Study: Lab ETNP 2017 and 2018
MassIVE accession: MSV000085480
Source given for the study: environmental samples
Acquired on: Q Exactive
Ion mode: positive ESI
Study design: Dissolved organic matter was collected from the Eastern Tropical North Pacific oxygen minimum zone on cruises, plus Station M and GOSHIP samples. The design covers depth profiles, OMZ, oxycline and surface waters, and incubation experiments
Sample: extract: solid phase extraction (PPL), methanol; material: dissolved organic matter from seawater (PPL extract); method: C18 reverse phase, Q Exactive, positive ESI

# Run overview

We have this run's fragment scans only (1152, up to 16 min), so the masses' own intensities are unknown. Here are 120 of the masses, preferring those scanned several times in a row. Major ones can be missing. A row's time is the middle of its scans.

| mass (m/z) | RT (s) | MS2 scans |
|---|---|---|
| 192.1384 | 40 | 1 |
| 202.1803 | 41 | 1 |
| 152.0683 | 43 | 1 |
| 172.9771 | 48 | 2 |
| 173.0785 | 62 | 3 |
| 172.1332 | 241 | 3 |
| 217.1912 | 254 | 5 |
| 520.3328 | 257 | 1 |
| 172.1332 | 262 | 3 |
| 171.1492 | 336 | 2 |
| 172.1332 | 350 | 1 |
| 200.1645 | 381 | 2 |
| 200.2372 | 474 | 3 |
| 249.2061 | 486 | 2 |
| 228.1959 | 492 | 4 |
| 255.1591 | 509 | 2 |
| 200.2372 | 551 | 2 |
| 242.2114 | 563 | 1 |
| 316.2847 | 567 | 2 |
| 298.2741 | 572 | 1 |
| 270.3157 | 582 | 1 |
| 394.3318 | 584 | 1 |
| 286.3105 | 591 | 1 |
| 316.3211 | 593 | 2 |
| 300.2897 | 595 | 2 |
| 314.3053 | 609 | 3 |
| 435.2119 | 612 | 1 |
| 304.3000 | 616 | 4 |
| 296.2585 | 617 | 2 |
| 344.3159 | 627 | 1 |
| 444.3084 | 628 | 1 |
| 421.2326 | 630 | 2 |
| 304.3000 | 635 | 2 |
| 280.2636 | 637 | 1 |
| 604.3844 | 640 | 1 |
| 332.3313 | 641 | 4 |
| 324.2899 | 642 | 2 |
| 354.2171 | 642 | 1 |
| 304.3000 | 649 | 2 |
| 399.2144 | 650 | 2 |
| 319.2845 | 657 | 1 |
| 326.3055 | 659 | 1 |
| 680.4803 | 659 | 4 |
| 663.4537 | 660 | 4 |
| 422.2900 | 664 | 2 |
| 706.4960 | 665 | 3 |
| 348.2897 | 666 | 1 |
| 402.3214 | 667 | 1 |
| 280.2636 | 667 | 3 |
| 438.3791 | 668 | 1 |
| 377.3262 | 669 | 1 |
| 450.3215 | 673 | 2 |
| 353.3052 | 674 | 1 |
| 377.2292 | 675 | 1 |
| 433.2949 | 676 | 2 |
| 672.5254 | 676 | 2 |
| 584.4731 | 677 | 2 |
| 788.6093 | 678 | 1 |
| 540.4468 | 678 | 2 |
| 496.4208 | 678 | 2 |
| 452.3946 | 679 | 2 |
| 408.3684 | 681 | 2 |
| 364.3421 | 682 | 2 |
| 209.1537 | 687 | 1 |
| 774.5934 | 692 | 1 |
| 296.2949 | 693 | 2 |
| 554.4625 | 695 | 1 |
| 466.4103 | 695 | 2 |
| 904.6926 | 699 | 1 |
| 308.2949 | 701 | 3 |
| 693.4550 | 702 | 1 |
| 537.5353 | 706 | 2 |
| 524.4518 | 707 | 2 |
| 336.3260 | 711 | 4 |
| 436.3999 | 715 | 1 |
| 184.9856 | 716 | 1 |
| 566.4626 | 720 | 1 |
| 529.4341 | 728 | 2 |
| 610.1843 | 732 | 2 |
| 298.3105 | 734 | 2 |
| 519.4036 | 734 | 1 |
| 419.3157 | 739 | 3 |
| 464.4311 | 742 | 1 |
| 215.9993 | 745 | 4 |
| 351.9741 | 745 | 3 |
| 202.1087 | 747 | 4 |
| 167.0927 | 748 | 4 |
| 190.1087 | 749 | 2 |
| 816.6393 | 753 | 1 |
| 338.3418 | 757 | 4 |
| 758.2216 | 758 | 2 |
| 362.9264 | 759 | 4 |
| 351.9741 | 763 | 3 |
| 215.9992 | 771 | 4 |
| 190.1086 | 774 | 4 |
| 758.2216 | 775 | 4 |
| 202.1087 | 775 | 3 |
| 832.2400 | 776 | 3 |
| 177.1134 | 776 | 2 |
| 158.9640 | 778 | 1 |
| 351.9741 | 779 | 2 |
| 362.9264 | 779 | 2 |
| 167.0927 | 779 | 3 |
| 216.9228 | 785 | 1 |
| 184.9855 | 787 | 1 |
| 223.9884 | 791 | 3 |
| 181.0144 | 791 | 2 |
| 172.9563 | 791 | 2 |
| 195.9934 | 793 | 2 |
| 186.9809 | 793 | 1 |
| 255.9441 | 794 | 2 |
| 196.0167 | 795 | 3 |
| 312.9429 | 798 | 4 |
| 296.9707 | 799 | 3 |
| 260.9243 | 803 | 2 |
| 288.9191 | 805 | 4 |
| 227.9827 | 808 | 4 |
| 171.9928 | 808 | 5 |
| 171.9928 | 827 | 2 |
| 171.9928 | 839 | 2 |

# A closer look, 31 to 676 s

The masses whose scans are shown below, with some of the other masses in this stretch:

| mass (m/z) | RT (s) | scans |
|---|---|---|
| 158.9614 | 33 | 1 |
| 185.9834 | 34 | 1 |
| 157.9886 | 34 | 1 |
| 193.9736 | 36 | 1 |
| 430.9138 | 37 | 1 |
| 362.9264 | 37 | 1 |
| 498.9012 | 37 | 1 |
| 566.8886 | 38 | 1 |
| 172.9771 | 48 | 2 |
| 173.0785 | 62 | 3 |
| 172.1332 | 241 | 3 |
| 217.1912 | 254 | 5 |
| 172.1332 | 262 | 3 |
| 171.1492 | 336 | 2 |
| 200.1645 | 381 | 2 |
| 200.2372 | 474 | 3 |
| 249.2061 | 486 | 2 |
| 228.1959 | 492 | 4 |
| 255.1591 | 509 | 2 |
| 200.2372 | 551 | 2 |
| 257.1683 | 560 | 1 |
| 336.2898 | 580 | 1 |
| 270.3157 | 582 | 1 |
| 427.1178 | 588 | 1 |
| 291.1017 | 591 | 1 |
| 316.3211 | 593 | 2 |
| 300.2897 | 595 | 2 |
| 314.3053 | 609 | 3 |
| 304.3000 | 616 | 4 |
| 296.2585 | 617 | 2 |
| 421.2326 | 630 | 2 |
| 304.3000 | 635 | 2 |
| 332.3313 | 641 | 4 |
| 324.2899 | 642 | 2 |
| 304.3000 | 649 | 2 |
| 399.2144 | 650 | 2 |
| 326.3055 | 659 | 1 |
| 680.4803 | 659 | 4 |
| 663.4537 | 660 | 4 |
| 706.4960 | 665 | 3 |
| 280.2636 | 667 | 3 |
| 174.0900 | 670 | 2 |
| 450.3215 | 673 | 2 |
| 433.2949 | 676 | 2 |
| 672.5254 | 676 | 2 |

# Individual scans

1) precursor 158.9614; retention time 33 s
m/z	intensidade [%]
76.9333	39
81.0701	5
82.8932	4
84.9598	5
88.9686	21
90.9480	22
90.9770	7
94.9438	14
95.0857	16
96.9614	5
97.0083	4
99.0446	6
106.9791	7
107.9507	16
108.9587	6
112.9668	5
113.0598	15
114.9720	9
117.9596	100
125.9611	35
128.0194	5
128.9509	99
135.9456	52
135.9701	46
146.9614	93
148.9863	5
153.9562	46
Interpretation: Reads as salt cluster ion.

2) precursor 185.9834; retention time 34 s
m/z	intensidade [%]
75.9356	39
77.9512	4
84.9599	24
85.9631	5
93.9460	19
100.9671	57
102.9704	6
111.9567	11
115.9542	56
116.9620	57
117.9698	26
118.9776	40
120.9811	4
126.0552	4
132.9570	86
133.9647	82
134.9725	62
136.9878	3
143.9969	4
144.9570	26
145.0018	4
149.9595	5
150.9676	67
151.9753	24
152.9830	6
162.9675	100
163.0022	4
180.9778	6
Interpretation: Reads as inorganic or metal-containing ion.

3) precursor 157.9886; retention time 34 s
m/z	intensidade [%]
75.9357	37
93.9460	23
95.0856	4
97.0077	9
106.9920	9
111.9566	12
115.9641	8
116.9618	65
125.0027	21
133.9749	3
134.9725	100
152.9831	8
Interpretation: Reads as inorganic or metal-containing ion.

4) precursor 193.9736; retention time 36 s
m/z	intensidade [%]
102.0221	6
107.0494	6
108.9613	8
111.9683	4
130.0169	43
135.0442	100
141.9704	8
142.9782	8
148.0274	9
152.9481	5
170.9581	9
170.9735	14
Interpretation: Reads as inorganic or metal-containing ion. This scan alone may not settle the call.

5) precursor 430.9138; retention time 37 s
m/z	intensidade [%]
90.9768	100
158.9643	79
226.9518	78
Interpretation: Reads as salt cluster ion.

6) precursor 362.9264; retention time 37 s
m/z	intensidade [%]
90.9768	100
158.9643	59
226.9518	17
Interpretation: Reads as salt cluster ion.

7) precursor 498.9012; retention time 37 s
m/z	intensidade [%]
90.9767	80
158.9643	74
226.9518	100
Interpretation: Reads as salt cluster ion.

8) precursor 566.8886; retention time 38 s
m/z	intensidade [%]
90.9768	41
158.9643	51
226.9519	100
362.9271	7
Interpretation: Reads as salt cluster ion.

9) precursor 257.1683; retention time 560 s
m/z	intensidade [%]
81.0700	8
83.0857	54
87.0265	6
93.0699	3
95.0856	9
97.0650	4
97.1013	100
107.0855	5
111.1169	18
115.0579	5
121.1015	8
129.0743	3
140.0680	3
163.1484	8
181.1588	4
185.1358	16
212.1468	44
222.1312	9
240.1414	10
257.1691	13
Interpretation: Composition C13H25N2OS+; not identified further.
Peak formulas, by exact mass: m/z 257.1691 C13H25N2OS+ precursor; m/z 240.1414 C13H22NOS+ (loss of NH3); m/z 222.1312 C13H20NS+ (loss of H2O + NH3); m/z 212.1468 C12H22NS+ (loss of CH3NO); m/z 185.1358 C11H21S+ (loss of C2H4N2O); m/z 181.1588 C12H21O+ (loss of CH4N2S); m/z 163.1484 C12H19+ (loss of CH6N2OS); m/z 121.1015 C9H13+ (loss of C4H12N2OS); m/z 115.0579 C6H11S+ (loss of C7H14N2O); m/z 111.1169 C8H15+ (loss of C5H10N2OS); m/z 107.0855 C8H11+ (loss of C5H14N2OS); m/z 97.1013 C7H13+ (loss of C6H12N2OS); m/z 97.0650 C6H9O+ (loss of C7H16N2S); m/z 95.0856 C7H11+ (loss of C6H14N2OS); m/z 87.0265 C4H7S+ (loss of C9H18N2O); m/z 83.0857 C6H11+ (loss of C7H14N2OS); m/z 81.0700 C6H9+ (loss of C7H16N2OS)

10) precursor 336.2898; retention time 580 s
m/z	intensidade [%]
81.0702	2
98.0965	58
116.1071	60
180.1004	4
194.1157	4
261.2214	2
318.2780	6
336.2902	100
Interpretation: Likely formula C21H37NO2 ([M+H]+, ion C21H38NO2+).
Peak formulas, by exact mass: m/z 336.2902 C21H38NO2+ precursor; m/z 116.1071 C6H14NO+; m/z 98.0965 C6H12N+

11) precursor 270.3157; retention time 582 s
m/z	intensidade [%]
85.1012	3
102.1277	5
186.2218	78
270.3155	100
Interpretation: Composition C18H40N+; not identified further. Likely class: Organonitrogen compounds.
Peak formulas, by exact mass: m/z 270.3155 C18H40N+ precursor; m/z 186.2218 C12H28N+ (loss of C6H12); m/z 102.1277 C6H16N+ (loss of C12H24)

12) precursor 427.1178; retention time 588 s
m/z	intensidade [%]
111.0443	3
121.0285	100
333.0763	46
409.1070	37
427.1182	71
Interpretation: Ion formula probably C26H19O6+.
Peak formulas, by exact mass: m/z 427.1182 C26H19O6+ precursor; m/z 409.1070 C26H17O5+ (loss of H2O); m/z 333.0763 C20H13O5+ (loss of C6H6O); m/z 121.0285 C7H5O2+

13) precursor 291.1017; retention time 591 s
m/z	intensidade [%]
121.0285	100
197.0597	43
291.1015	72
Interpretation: Composition C19H15O3+; not identified further. Likely class: Benzene and substituted derivatives.
Peak formulas, by exact mass: m/z 291.1015 C19H15O3+ precursor; m/z 197.0597 C13H9O2+ (loss of C6H6O); m/z 121.0285 C7H5O2+ (loss of C12H10O)

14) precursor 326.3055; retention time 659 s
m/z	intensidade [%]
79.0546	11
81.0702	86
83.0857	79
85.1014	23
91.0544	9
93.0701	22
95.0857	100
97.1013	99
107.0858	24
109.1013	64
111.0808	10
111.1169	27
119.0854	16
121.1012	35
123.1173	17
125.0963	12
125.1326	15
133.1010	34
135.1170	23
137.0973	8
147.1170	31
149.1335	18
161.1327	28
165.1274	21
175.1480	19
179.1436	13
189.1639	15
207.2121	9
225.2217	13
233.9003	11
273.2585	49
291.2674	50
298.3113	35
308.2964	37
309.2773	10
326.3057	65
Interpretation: Composition C20H40NO2+; not identified further.
Peak formulas, by exact mass: m/z 326.3057 C20H40NO2+ precursor; m/z 298.3113 C19H40NO+ (loss of CO); m/z 291.2674 C20H35O+ (loss of H2O + NH3); m/z 273.2585 C20H33+ (loss of 2 H2O + NH3); m/z 225.2217 C15H29O+ (loss of C5H11NO); m/z 179.1436 C12H19O+; m/z 175.1480 C13H19+; m/z 165.1274 C11H17O+; m/z 161.1327 C12H17+; m/z 149.1335 C11H17+; m/z 147.1170 C11H15+; m/z 135.1170 C10H15+; m/z 133.1010 C10H13+; m/z 125.1326 C9H17+; m/z 125.0963 C8H13O+; m/z 123.1173 C9H15+; m/z 121.1012 C9H13+; m/z 119.0854 C9H11+; m/z 111.1169 C8H15+; m/z 111.0808 C7H11O+; m/z 109.1013 C8H13+; m/z 107.0858 C8H11+; m/z 97.1013 C7H13+; m/z 95.0857 C7H11+; m/z 93.0701 C7H9+; m/z 91.0544 C7H7+; m/z 85.1014 C6H13+; m/z 83.0857 C6H11+; m/z 81.0702 C6H9+; m/z 79.0546 C6H7+

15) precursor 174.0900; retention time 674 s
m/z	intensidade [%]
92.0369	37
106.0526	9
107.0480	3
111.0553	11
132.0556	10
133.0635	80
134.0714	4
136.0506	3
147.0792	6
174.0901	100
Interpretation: Low-mass fragments fit 132.0556 C7H6N3+. No confident formula. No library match.

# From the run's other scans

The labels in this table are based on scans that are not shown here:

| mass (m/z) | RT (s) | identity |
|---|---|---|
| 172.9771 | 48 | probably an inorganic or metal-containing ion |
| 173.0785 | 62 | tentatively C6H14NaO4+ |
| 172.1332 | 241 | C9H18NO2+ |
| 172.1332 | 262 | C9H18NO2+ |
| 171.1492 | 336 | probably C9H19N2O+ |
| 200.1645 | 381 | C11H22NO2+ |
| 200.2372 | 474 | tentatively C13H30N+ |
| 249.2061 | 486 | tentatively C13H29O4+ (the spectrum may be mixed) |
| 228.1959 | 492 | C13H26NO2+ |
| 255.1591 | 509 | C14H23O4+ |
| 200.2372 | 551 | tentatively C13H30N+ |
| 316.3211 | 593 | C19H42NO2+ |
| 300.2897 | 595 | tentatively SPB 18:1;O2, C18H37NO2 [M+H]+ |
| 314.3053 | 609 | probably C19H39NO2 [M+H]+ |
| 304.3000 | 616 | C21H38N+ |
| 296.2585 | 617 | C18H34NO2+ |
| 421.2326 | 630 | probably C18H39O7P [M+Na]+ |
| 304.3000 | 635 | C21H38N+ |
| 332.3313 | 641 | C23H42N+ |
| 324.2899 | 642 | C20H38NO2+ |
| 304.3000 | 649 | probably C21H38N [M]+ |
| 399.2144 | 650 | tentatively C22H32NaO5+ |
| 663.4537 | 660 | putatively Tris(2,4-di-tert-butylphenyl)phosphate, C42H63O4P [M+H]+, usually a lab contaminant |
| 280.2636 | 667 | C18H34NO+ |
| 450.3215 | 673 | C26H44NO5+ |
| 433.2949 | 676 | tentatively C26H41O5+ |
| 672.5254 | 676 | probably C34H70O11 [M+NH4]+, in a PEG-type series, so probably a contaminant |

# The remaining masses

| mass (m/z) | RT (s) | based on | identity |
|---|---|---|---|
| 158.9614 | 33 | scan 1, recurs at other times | probably a salt cluster ion (perhaps background, or a peak's tail) |
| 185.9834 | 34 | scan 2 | probably an inorganic or metal-containing ion |
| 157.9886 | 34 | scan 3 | probably an inorganic or metal-containing ion |
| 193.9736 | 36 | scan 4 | probably an inorganic or metal-containing ion |
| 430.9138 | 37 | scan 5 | probably a salt cluster ion |
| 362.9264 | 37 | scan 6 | probably a salt cluster ion |
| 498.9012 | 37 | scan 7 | probably a salt cluster ion |
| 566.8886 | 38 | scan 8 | probably a salt cluster ion |
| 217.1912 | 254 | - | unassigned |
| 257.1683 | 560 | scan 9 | C13H25N2OS+ |
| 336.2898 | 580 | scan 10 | probably C21H37NO2 [M+H]+ |
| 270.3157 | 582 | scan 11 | C18H40N+ |
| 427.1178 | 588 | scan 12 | tentatively C26H19O6+ |
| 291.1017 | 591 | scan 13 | C19H15O3+ |
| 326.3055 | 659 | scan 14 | C20H40NO2+ |
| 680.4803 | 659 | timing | probably [M+NH4]+ of the molecule that gives 663.4537 (putatively Tris(2,4-di-tert-butylphenyl)phosphate), usually a lab contaminant |
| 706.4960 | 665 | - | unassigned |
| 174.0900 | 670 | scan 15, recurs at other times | unassigned (perhaps background, or a peak's tail) |

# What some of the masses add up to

- At 660 s, 2 masses probably come from one molecule, putatively Tris(2,4-di-tert-butylphenyl)phosphate (C42H63O4P), usually a lab contaminant: 663.4537 [M+H]+ and 680.4803 [M+NH4]+.